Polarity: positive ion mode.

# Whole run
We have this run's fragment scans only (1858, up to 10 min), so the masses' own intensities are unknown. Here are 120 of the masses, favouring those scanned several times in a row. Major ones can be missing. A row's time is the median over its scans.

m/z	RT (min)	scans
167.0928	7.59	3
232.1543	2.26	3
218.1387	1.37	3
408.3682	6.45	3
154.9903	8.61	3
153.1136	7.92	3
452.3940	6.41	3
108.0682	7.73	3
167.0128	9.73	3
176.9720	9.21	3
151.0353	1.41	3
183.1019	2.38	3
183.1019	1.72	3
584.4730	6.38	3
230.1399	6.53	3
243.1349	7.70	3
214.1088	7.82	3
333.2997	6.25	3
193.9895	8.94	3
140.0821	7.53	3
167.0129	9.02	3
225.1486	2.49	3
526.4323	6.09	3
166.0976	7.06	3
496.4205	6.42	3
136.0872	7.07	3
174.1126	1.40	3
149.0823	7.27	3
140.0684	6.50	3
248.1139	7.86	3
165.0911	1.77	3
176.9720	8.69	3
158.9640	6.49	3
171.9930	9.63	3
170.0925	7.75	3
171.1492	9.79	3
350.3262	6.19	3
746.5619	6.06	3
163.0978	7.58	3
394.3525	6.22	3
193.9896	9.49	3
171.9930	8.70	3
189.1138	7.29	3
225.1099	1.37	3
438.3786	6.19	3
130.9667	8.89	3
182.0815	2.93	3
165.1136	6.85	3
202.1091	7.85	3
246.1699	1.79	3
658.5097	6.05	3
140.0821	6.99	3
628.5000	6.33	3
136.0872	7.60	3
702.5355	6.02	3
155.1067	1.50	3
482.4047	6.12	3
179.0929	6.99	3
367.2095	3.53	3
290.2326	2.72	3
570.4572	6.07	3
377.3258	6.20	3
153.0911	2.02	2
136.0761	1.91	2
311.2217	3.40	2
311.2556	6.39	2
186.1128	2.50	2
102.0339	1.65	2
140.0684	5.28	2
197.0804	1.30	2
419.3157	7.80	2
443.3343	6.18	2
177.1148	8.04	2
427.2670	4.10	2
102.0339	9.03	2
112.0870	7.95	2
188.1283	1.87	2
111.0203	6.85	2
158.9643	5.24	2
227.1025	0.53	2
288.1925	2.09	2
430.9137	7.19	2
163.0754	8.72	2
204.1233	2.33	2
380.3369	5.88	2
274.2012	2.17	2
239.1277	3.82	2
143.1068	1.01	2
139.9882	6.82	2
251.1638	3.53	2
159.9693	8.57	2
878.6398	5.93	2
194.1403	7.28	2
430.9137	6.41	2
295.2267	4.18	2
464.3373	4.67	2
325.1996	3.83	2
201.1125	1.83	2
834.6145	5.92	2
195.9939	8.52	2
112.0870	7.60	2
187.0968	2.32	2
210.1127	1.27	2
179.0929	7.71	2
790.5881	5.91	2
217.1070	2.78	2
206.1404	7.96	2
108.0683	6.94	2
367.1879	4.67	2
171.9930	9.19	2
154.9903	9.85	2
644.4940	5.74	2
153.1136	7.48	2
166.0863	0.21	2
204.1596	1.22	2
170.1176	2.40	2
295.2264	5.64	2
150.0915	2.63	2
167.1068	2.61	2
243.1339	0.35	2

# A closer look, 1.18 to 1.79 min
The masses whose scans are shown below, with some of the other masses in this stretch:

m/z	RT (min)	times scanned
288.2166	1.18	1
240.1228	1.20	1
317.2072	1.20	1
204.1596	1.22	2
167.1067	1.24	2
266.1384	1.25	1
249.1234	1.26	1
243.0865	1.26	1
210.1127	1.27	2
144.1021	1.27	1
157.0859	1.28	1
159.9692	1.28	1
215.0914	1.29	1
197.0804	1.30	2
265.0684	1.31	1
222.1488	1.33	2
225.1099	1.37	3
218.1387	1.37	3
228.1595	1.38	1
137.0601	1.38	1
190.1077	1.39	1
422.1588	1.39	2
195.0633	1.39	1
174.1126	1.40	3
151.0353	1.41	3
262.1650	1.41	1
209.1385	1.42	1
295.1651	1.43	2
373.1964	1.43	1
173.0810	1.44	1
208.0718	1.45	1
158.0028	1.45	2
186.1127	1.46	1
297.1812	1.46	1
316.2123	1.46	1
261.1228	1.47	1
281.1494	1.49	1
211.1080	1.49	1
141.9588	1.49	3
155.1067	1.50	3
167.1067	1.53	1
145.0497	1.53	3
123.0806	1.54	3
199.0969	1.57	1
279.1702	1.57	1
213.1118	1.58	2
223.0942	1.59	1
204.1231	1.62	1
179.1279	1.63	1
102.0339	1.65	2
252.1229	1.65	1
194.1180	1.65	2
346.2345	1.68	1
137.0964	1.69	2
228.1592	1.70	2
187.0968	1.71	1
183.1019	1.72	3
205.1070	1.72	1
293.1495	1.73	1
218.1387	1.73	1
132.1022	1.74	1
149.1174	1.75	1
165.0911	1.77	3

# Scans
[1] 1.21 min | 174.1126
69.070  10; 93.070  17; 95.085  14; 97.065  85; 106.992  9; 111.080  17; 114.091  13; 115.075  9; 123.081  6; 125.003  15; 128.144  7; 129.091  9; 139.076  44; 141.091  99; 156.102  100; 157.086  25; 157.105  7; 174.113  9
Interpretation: Ion formula C8H16NO3+; adduct and structure open.
Annotated peaks:
- 69.070 = C5H9+ (loss of C3H7NO3)
- 93.070 = C7H9+
- 95.085 = C7H11+ (loss of CH5NO3)
- 97.065 = C6H9O+ (loss of C2H7NO2)
- 111.080 = C7H11O+ (loss of CH5NO2)
- 114.091 = C6H12NO+ (loss of C2H4O2)
- 115.075 = C6H11O2+ (loss of C2H5NO)
- 129.091 = C7H13O2+ (loss of CH3NO)
- 139.076 = C8H11O2+ (loss of H2O + NH3)
- 156.102 = C8H14NO2+ (loss of H2O)
- 157.086 = C8H13O3+ (loss of NH3)
- 174.113 = C8H16NO3+ (precursor)

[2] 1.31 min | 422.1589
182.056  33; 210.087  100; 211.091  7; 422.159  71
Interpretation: Tentatively O=c1n(CCCN2CCN(c3ccc(O)c(Cl)c3)CC2)nc2n1C=CC(O)C2O (C19H24ClN5O4, [M+H]+).
Ranked candidates for C19H24ClN5O4 [M+H]+:
- O=c1n(CCCN2CCN(c3ccc(O)c(Cl)c3)CC2)nc2n1C=CC(O)C2O (0.50)
- something else (0.50)
Annotated peaks:
- 182.056 = C7H8N3O3+
- 210.087 = C9H12N3O3+
- 422.159 = C19H25ClN5O4+ (precursor)

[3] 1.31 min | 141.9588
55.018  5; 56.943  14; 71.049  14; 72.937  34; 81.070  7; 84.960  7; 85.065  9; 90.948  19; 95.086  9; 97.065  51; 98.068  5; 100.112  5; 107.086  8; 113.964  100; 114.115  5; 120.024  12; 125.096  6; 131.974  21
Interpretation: Reads as iron adduct ion (FeC3H4NO2+).

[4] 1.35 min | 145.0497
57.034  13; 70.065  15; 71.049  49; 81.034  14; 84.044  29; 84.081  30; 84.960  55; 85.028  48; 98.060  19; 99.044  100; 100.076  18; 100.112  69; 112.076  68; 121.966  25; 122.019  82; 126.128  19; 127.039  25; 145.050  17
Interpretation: Losses from the precursor: H2O to 127.039, CH2O2 to 99.044, C2H4O2 to 85.028, C2H2O3 to 71.049. By mass alone: 127.039 C6H7O3+, 99.044 C5H7O2+, 85.028 C4H5O2+, 84.044 C4H6NO+, 81.034 C5H5O+, 71.049 C4H7O+, 57.034 C3H5O+.

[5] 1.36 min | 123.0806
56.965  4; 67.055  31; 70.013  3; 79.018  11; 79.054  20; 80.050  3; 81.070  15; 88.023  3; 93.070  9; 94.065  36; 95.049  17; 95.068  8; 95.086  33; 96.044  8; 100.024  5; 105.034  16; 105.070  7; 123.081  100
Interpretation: Ion C8H11O+, likely [M+H]+ of C8H10O; structure open.
Annotated peaks:
- 67.055 = C5H7+ (loss of C3H4O)
- 79.018 = C5H3O+ (loss of C3H8)
- 79.054 = C6H7+ (loss of C2H4O)
- 81.070 = C6H9+ (loss of C2H2O)
- 93.070 = C7H9+ (loss of CH2O)
- 95.049 = C6H7O+ (loss of C2H4)
- 95.086 = C7H11+ (loss of CO)
- 105.070 = C8H9+ (loss of H2O)
- 123.081 = C8H11O+ (precursor)

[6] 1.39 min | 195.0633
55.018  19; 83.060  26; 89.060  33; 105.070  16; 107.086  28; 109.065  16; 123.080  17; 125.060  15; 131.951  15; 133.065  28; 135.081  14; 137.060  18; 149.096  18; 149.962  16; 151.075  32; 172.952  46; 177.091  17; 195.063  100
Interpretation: Ion formula C8H12NaO4+; adduct and structure open. This ion alone may not settle the call.

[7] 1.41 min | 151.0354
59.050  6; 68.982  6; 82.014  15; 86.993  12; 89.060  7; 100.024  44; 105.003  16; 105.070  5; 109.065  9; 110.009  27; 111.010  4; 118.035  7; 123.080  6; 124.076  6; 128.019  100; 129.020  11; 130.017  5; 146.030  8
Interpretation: Reads as magnesium adduct ion (MgC5H7N2O2+).

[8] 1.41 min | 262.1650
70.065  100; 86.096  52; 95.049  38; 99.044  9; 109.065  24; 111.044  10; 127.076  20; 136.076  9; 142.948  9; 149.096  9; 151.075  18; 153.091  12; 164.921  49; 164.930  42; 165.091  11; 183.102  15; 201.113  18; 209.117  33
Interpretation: Ion formula probably C12H24NO5+.
Annotated peaks:
- 95.049 = C6H7O+
- 99.044 = C5H7O2+ (loss of C7H17NO3)
- 109.065 = C7H9O+
- 111.044 = C6H7O2+
- 127.076 = C7H11O2+ (loss of C5H13NO3)
- 149.096 = C10H13O+
- 151.075 = C9H11O2+
- 153.091 = C9H13O2+
- 165.091 = C10H13O2+
- 183.102 = C10H15O3+
- 201.113 = C10H17O4+ (loss of C2H7NO)
- 209.117 = C12H17O3+ (loss of 2 H2O + NH3)

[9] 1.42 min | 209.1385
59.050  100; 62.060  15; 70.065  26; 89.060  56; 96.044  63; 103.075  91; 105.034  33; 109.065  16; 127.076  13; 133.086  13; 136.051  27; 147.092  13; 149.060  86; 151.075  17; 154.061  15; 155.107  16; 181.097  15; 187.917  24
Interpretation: Losses from the precursor: 3 H2O to 155.107. By mass alone: 147.092 C9H11N2+, 133.086 C6H13O3+, 103.075 C5H11O2+, 96.044 C5H6NO+, 89.060 C4H9O2+, 70.065 C4H8N+, 62.060 C2H8NO+, 59.050 C3H7O+.

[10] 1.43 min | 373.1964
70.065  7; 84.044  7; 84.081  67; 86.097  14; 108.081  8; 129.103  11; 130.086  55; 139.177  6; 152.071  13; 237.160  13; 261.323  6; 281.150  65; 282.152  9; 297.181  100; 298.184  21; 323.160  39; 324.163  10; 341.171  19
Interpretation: Ion formula probably C17H29N2O7+.
Annotated peaks:
- 70.065 = C4H8N+
- 84.044 = C4H6NO+
- 84.081 = C5H10N+
- 86.097 = C5H12N+
- 108.081 = C7H10N+
- 129.103 = C6H13N2O+
- 130.086 = C6H12NO2+
- 152.071 = C8H10NO2+
- 237.160 = C13H21N2O2+ (loss of C4H8O5)
- 281.150 = C14H21N2O4+ (loss of C3H8O3)
- 297.181 = C15H25N2O4+ (loss of C2H4O3)
- 323.160 = C16H23N2O5+
- 341.171 = C16H25N2O6+ (loss of CH4O)

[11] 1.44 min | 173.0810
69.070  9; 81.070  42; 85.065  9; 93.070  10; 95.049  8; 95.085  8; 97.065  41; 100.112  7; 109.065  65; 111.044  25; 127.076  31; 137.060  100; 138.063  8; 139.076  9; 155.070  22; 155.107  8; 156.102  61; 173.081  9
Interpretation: Ion C8H13O4+, likely [M+H]+ of C8H12O4; structure open.
Annotated peaks:
- 69.070 = C5H9+ (loss of C3H4O4)
- 81.070 = C6H9+ (loss of C2H4O4)
- 85.065 = C5H9O+ (loss of C3H4O3)
- 93.070 = C7H9+ (loss of CH4O4)
- 95.049 = C6H7O+ (loss of C2H6O3)
- 95.085 = C7H11+ (loss of CH2O4)
- 97.065 = C6H9O+ (loss of C2H4O3)
- 109.065 = C7H9O+ (loss of CH2O2 + H2O)
- 111.044 = C6H7O2+ (loss of C2H6O2)
- 127.076 = C7H11O2+ (loss of CH2O2)
- 137.060 = C8H9O2+ (loss of 2 H2O)
- 155.070 = C8H11O3+ (loss of H2O)
- 173.081 = C8H13O4+ (precursor)

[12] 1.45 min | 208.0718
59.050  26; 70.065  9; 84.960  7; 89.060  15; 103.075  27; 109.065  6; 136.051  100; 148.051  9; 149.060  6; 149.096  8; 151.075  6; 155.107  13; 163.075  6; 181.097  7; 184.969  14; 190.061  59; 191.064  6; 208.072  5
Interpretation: Ion formula probably C9H10N3O3+. This spectrum alone may not be enough to confirm it.
Ranked candidates for C9H9N3O3 [M+H]+:
- triazolopropionic acid, O=C(O)CCn1nc2ccccn2c1=O (0.32)
- something else (0.68)
Annotated peaks:
- 59.050 = C3H7O+ (loss of C6H3N3O2)
- 109.065 = C7H9O+ (loss of C2HN3O2)
- 136.051 = C6H6N3O+ (loss of C3H4O2)
- 148.051 = C7H6N3O+ (loss of C2H4O2)
- 190.061 = C9H8N3O2+ (loss of H2O)
- 208.072 = C9H10N3O3+ (precursor)

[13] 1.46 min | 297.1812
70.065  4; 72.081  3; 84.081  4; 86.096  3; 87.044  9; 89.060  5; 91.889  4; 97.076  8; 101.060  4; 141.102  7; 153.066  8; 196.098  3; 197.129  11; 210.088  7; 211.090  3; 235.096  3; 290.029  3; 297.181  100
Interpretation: Ion C15H25N2O4+, likely [M+H]+ of C15H24N2O4; structure open. A better scan would help confirm this.
Annotated peaks:
- 70.065 = C4H8N+
- 72.081 = C4H10N+
- 84.081 = C5H10N+
- 86.096 = C5H12N+
- 87.044 = C4H7O2+
- 97.076 = C5H9N2+
- 101.060 = C5H9O2+ (loss of C10H16N2O2)
- 141.102 = C7H13N2O+ (loss of C8H12O3)
- 153.066 = C7H9N2O2+ (loss of C8H16O2)
- 196.098 = C10H14NO3+ (loss of C5H11NO)
- 197.129 = C10H17N2O2+ (loss of C5H8O2)
- 297.181 = C15H25N2O4+ (precursor)

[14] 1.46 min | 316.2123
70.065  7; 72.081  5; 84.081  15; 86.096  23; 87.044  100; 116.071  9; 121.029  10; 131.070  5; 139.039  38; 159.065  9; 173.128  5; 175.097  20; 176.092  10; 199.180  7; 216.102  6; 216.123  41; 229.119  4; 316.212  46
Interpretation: Ion C16H30NO5+, likely [M+H]+ of C16H29NO5; structure open.
Ranked candidates for C16H29NO5 [M+H]+:
- COC(=O)CCC(=O)OCCN1C(C)(C)CC(O)CC1(C)C (0.50)
- C=C(CC(=O)OC)OOCCN1C(C)(C)CC(O)CC1(C)C (0.10)
- something else (0.40)
Annotated peaks:
- 70.065 = C4H8N+
- 72.081 = C4H10N+
- 84.081 = C5H10N+
- 86.096 = C5H12N+
- 87.044 = C4H7O2+
- 116.071 = C5H10NO2+
- 121.029 = C7H5O2+
- 131.070 = C6H11O3+ (loss of C10H19NO2)
- 139.039 = C7H7O3+
- 159.065 = C7H11O4+ (loss of C9H19NO)
- 175.097 = C8H15O4+ (loss of C8H15NO)
- 176.092 = C7H14NO4+ (loss of C9H16O)
- 216.123 = C10H18NO4+ (loss of C6H12O)
- 316.212 = C16H30NO5+ (precursor)

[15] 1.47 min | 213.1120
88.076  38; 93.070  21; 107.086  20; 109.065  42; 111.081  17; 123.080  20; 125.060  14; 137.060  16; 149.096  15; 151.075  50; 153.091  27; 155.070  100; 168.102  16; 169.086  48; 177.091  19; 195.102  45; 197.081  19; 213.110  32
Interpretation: Losses from the precursor: H2O to 195.102, 2 H2O to 177.091, C2H4O2 to 153.091, CH2O2 + H2O to 149.096. By mass alone: 155.070 C8H11O3+, 149.096 C10H13O+, 137.060 C8H9O2+, 125.060 C7H9O2+, 123.080 C8H11O+, 111.081 C7H11O+, 109.065 C7H9O+, 107.086 C8H11+, 93.070 C7H9+, 88.076 C4H10NO+.

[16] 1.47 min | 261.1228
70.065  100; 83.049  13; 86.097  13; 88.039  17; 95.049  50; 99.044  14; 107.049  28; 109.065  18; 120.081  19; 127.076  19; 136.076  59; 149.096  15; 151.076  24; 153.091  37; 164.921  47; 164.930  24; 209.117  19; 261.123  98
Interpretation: Tentatively cyclo(tyrosyl-prolyl), O=C1NC(Cc2ccc(O)cc2)C(=O)N2CCCC12 or a related isomer (C14H16N2O3, [M+H]+). Class: Carboxylic acids and derivatives.
Annotated peaks:
- 70.065 = C4H8N+ (loss of C10H9NO3)
- 83.049 = C5H7O+ (loss of C9H10N2O2)
- 86.097 = C5H12N+ (loss of C9H5NO3)
- 88.039 = C3H6NO2+ (loss of C11H11NO)
- 95.049 = C6H7O+ (loss of C8H10N2O2)
- 99.044 = C5H7O2+ (loss of C9H10N2O)
- 107.049 = C7H7O+ (loss of C7H10N2O2)
- 109.065 = C7H9O+ (loss of C7H8N2O2)
- 120.081 = C8H10N+ (loss of C6H7NO3)
- 127.076 = C7H11O2+ (loss of C7H6N2O)
- 136.076 = C8H10NO+ (loss of C6H7NO2)
- 149.096 = C10H13O+ (loss of C4H4N2O2)
- 151.076 = C9H11O2+ (loss of C5H6N2O)
- 153.091 = C9H13O2+ (loss of C5H4N2O)
- 261.123 = C14H17N2O3+ (precursor)

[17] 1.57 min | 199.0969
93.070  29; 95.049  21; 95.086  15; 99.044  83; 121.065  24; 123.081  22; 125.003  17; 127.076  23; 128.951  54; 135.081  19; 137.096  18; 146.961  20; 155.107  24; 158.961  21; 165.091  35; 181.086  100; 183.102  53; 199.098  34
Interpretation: Ion C10H15O4+, likely [M+H]+ of C10H14O4; structure open.
Annotated peaks:
- 93.070 = C7H9+ (loss of C3H6O4)
- 95.049 = C6H7O+ (loss of C4H8O3)
- 95.086 = C7H11+ (loss of C3H4O4)
- 99.044 = C5H7O2+ (loss of C5H8O2)
- 121.065 = C8H9O+ (loss of C2H6O3)
- 123.081 = C8H11O+ (loss of C2H4O3)
- 127.076 = C7H11O2+ (loss of C3H4O2)
- 135.081 = C9H11O+ (loss of CH2O2 + H2O)
- 137.096 = C9H13O+ (loss of CH2O3)
- 155.107 = C9H15O2+ (loss of CO2)
- 181.086 = C10H13O3+ (loss of H2O)
- 199.098 = C10H15O4+ (precursor)

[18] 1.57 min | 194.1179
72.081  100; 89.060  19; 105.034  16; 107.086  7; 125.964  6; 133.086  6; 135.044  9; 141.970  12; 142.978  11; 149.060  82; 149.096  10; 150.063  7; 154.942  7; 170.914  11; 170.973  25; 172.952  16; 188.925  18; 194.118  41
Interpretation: Ion C11H16NO2+, likely [M+H]+ of C11H15NO2; structure open. Class: Benzene and substituted derivatives.
Ranked candidates for C11H15NO2 [M+H]+:
- 2-(Dimethylamino)ethyl benzoate, CN(C)CCOC(=O)c1ccccc1 (0.40)
- something else (0.60)
Annotated peaks:
- 72.081 = C4H10N+ (loss of C7H6O2)
- 105.034 = C7H5O+ (loss of C4H11NO)
- 107.086 = C8H11+ (loss of C3H5NO2)
- 135.044 = C8H7O2+ (loss of C3H9N)
- 149.060 = C9H9O2+ (loss of C2H7N)
- 149.096 = C10H13O+ (loss of CH3NO)
- 194.118 = C11H16NO2+ (precursor)

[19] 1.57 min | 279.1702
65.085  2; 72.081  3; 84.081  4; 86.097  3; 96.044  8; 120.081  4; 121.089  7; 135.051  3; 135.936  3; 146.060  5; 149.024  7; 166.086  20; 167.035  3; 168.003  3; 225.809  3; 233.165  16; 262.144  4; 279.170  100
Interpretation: Ion formula C15H23N2O3+; adduct and structure open. Class: Carboxylic acids and derivatives.
Ranked candidates for C15H22N2O3 [M+H]+:
- H-Leu-Phe-OH, CC(C)CC(N)C(=O)NC(Cc1ccccc1)C(=O)O (0.20)
- H-Ile-Phe, CCC(C)C(N)C(=O)NC(Cc1ccccc1)C(=O)O (0.07)
- H-Phe-Leu-OH, CC(C)CC(NC(=O)C(N)Cc1ccccc1)C(=O)O (0.03)
- something else (0.70)
Annotated peaks:
- 72.081 = C4H10N+
- 84.081 = C5H10N+ (loss of C10H13NO3)
- 86.097 = C5H12N+ (loss of C10H11NO3)
- 96.044 = C5H6NO+ (loss of C10H17NO2)
- 120.081 = C8H10N+ (loss of C7H13NO3)
- 121.089 = C8H11N+•
- 146.060 = C9H8NO+ (loss of C6H15NO2)
- 149.024 = C8H5O3+ (loss of C7H18N2)
- 166.086 = C9H12NO2+ (loss of C6H11NO)
- 233.165 = C14H21N2O+ (loss of CH2O2)
- 262.144 = C15H20NO3+ (loss of NH3)
- 279.170 = C15H23N2O3+ (precursor)

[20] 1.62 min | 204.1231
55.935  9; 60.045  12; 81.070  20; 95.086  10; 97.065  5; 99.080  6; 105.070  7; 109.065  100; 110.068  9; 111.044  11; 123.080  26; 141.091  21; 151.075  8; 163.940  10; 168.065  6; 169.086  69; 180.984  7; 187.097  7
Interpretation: Ion formula C9H18NO4+; adduct and structure open.
Annotated peaks:
- 81.070 = C6H9+ (loss of C3H9NO4)
- 95.086 = C7H11+ (loss of C2H7NO4)
- 97.065 = C6H9O+ (loss of C3H9NO3)
- 99.080 = C6H11O+ (loss of C3H7NO3)
- 105.070 = C8H9+
- 109.065 = C7H9O+
- 111.044 = C6H7O2+
- 123.080 = C8H11O+
- 141.091 = C8H13O2+ (loss of CH5NO2)
- 151.075 = C9H11O2+ (loss of 2 H2O + NH3)
- 169.086 = C9H13O3+ (loss of H2O + NH3)
- 187.097 = C9H15O4+ (loss of NH3)

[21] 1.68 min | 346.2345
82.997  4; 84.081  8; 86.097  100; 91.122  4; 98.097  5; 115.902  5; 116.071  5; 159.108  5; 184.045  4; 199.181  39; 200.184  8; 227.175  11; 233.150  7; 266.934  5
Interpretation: Ion C16H32N3O5+, likely [M+H]+ of C16H31N3O5; structure open.
Annotated peaks:
- 84.081 = C5H10N+
- 86.097 = C5H12N+
- 98.097 = C6H12N+
- 116.071 = C5H10NO2+
- 199.181 = C11H23N2O+ (loss of C5H9NO4)
- 227.175 = C12H23N2O2+ (loss of C4H9NO3)
- 233.150 = C10H21N2O4+ (loss of C6H11NO)

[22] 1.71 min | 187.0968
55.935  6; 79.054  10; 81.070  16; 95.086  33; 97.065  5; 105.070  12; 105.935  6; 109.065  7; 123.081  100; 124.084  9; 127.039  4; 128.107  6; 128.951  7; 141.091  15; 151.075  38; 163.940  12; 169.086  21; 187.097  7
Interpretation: Ion formula C9H15O4+; adduct and structure open.
Annotated peaks:
- 79.054 = C6H7+ (loss of C3H8O4)
- 81.070 = C6H9+ (loss of C3H6O4)
- 95.086 = C7H11+ (loss of C2H4O4)
- 97.065 = C6H9O+ (loss of C3H6O3)
- 105.070 = C8H9+
- 109.065 = C7H9O+ (loss of C2H6O3)
- 123.081 = C8H11O+ (loss of CH2O2 + H2O)
- 127.039 = C6H7O3+ (loss of C3H8O)
- 141.091 = C8H13O2+ (loss of CH2O2)
- 151.075 = C9H11O2+ (loss of 2 H2O)
- 169.086 = C9H13O3+ (loss of H2O)
- 187.097 = C9H15O4+ (precursor)

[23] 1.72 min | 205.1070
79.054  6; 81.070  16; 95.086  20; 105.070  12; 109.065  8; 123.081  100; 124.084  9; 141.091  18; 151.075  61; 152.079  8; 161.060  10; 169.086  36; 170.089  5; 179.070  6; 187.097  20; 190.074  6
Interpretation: Ion C9H17O5+, likely [M+H]+ of C9H16O5; structure open.
Annotated peaks:
- 79.054 = C6H7+
- 81.070 = C6H9+ (loss of C3H8O5)
- 95.086 = C7H11+ (loss of C2H6O5)
- 105.070 = C8H9+
- 109.065 = C7H9O+
- 123.081 = C8H11O+
- 141.091 = C8H13O2+ (loss of CH2O2 + H2O)
- 151.075 = C9H11O2+ (loss of 3 H2O)
- 169.086 = C9H13O3+ (loss of 2 H2O)
- 187.097 = C9H15O4+ (loss of H2O)

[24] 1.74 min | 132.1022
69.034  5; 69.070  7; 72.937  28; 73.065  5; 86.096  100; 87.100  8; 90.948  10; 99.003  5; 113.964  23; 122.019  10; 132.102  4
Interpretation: Ion C6H14NO2+, likely [M+H]+ of C6H13NO2; structure open. Class: Carboxylic acids and derivatives.
Ranked candidates for C6H13NO2 [M+H]+:
- Leucine, CC(C)CC(N)C(=O)O (0.23)
- Isoleucine, CCC(C)C(N)C(=O)O (0.12)
- Norleucine, CCCCC(N)C(=O)O (0.05)
- something else (0.60)
Annotated peaks:
- 69.034 = C4H5O+
- 69.070 = C5H9+ (loss of CH5NO2)
- 73.065 = C4H9O+ (loss of C2H5NO)
- 86.096 = C5H12N+ (loss of CH2O2)
- 132.102 = C6H14NO2+ (precursor)

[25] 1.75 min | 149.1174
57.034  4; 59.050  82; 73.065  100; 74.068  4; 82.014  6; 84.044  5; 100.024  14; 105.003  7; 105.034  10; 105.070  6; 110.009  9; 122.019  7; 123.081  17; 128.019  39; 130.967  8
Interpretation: Ion C7H17O3+, likely [M+H]+ of C7H16O3; structure open. Class: Organooxygen compounds.
Annotated peaks:
- 57.034 = C3H5O+
- 59.050 = C3H7O+ (loss of C4H10O2)
- 73.065 = C4H9O+ (loss of C3H8O2)

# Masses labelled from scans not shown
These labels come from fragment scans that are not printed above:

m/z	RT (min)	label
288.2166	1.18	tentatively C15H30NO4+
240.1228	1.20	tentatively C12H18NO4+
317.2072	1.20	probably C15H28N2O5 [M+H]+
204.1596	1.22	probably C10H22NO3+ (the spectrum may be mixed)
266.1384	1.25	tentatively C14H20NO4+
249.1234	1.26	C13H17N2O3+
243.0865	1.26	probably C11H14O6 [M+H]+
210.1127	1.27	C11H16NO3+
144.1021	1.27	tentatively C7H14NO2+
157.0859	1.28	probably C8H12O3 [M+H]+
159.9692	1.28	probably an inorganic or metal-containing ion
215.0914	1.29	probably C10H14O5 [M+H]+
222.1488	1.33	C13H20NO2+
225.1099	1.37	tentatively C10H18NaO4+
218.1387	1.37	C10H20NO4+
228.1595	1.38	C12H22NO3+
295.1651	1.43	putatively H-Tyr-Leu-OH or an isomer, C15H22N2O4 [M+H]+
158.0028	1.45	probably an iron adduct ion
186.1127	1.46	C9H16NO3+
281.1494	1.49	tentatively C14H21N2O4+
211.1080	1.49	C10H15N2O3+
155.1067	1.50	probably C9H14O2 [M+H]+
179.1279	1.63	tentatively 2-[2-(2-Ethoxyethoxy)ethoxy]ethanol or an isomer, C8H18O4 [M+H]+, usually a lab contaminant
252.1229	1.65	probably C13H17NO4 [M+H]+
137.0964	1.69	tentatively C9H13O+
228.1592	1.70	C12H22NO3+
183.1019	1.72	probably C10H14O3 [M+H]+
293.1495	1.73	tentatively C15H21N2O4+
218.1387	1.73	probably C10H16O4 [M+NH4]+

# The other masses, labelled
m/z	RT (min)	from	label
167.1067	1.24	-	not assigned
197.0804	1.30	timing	probably [M+H-H2O]+ of the molecule that gives 215.0914 (C10H14O5)
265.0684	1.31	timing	probably [M+Na]+ of the molecule that gives 243.0865 (C11H14O6)
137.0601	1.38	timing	probably [M+H-2H2O]+ of the molecule that gives 173.0810 (C8H12O4)
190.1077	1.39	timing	probably [M+NH4]+ of the molecule that gives 173.0810 (C8H12O4)
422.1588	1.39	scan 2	tentatively O=c1n(CCCN2CCN(c3ccc(O)c(Cl)c3)CC2)nc2n1C=CC(O)C2O, C19H24ClN5O4 [M+H]+
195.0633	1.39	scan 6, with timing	probably [M+Na]+ of the molecule that gives 173.0810 (C8H12O4)
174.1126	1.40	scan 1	C8H16NO3+
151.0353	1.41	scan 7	probably a magnesium adduct ion
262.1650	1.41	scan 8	tentatively C12H24NO5+
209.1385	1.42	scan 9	not assigned
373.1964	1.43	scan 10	tentatively C17H29N2O7+
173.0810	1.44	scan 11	probably C8H12O4 [M+H]+
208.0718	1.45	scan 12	tentatively C9H10N3O3+
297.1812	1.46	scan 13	probably C15H24N2O4 [M+H]+
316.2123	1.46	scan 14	probably C16H29NO5 [M+H]+
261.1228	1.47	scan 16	tentatively cyclo(tyrosyl-prolyl) or an isomer, C14H16N2O3 [M+H]+
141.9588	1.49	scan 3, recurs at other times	probably an iron adduct ion (perhaps background, or a peak's tail)
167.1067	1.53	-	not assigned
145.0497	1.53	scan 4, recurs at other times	not assigned (perhaps background, or a peak's tail)
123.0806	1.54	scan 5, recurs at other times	probably C8H10O [M+H]+ (perhaps background, or a peak's tail)
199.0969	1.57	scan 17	probably C10H14O4 [M+H]+
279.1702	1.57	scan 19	C15H23N2O3+
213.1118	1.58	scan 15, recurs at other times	not assigned (perhaps background, or a peak's tail)
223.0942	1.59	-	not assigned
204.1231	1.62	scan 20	C9H18NO4+
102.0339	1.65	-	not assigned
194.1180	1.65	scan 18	probably C11H15NO2 [M+H]+
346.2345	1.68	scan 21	probably C16H31N3O5 [M+H]+
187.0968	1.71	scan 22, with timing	probably [M+H-H2O]+ of the molecule that gives 205.1070 (C9H16O5)
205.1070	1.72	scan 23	probably C9H16O5 [M+H]+
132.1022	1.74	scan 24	probably C6H13NO2 [M+H]+
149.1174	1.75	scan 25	probably C7H16O3 [M+H]+
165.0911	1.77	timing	probably [M+H-H2O]+ of the molecule that gives 183.1019 (C10H14O3)

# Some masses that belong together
- At 1.26 min, 2 masses probably come from one molecule, C11H14O6: 243.0865 [M+H]+ and 265.0684 [M+Na]+.
- At 1.29 min, 2 masses probably come from one molecule, C10H14O5: 215.0914 [M+H]+ and 197.0804 [M+H-H2O]+.
- At 1.44 min, 4 masses probably come from one molecule, C8H12O4: 173.0810 [M+H]+, 195.0633 [M+Na]+, 190.1077 [M+NH4]+ and 137.0601 [M+H-2H2O]+.
- At 1.72 min, 2 masses probably come from one molecule, C10H14O3: 183.1019 [M+H]+ and 165.0911 [M+H-H2O]+.
- At 1.72 min, 2 masses probably come from one molecule, C9H16O5: 205.1070 [M+H]+ and 187.0968 [M+H-H2O]+.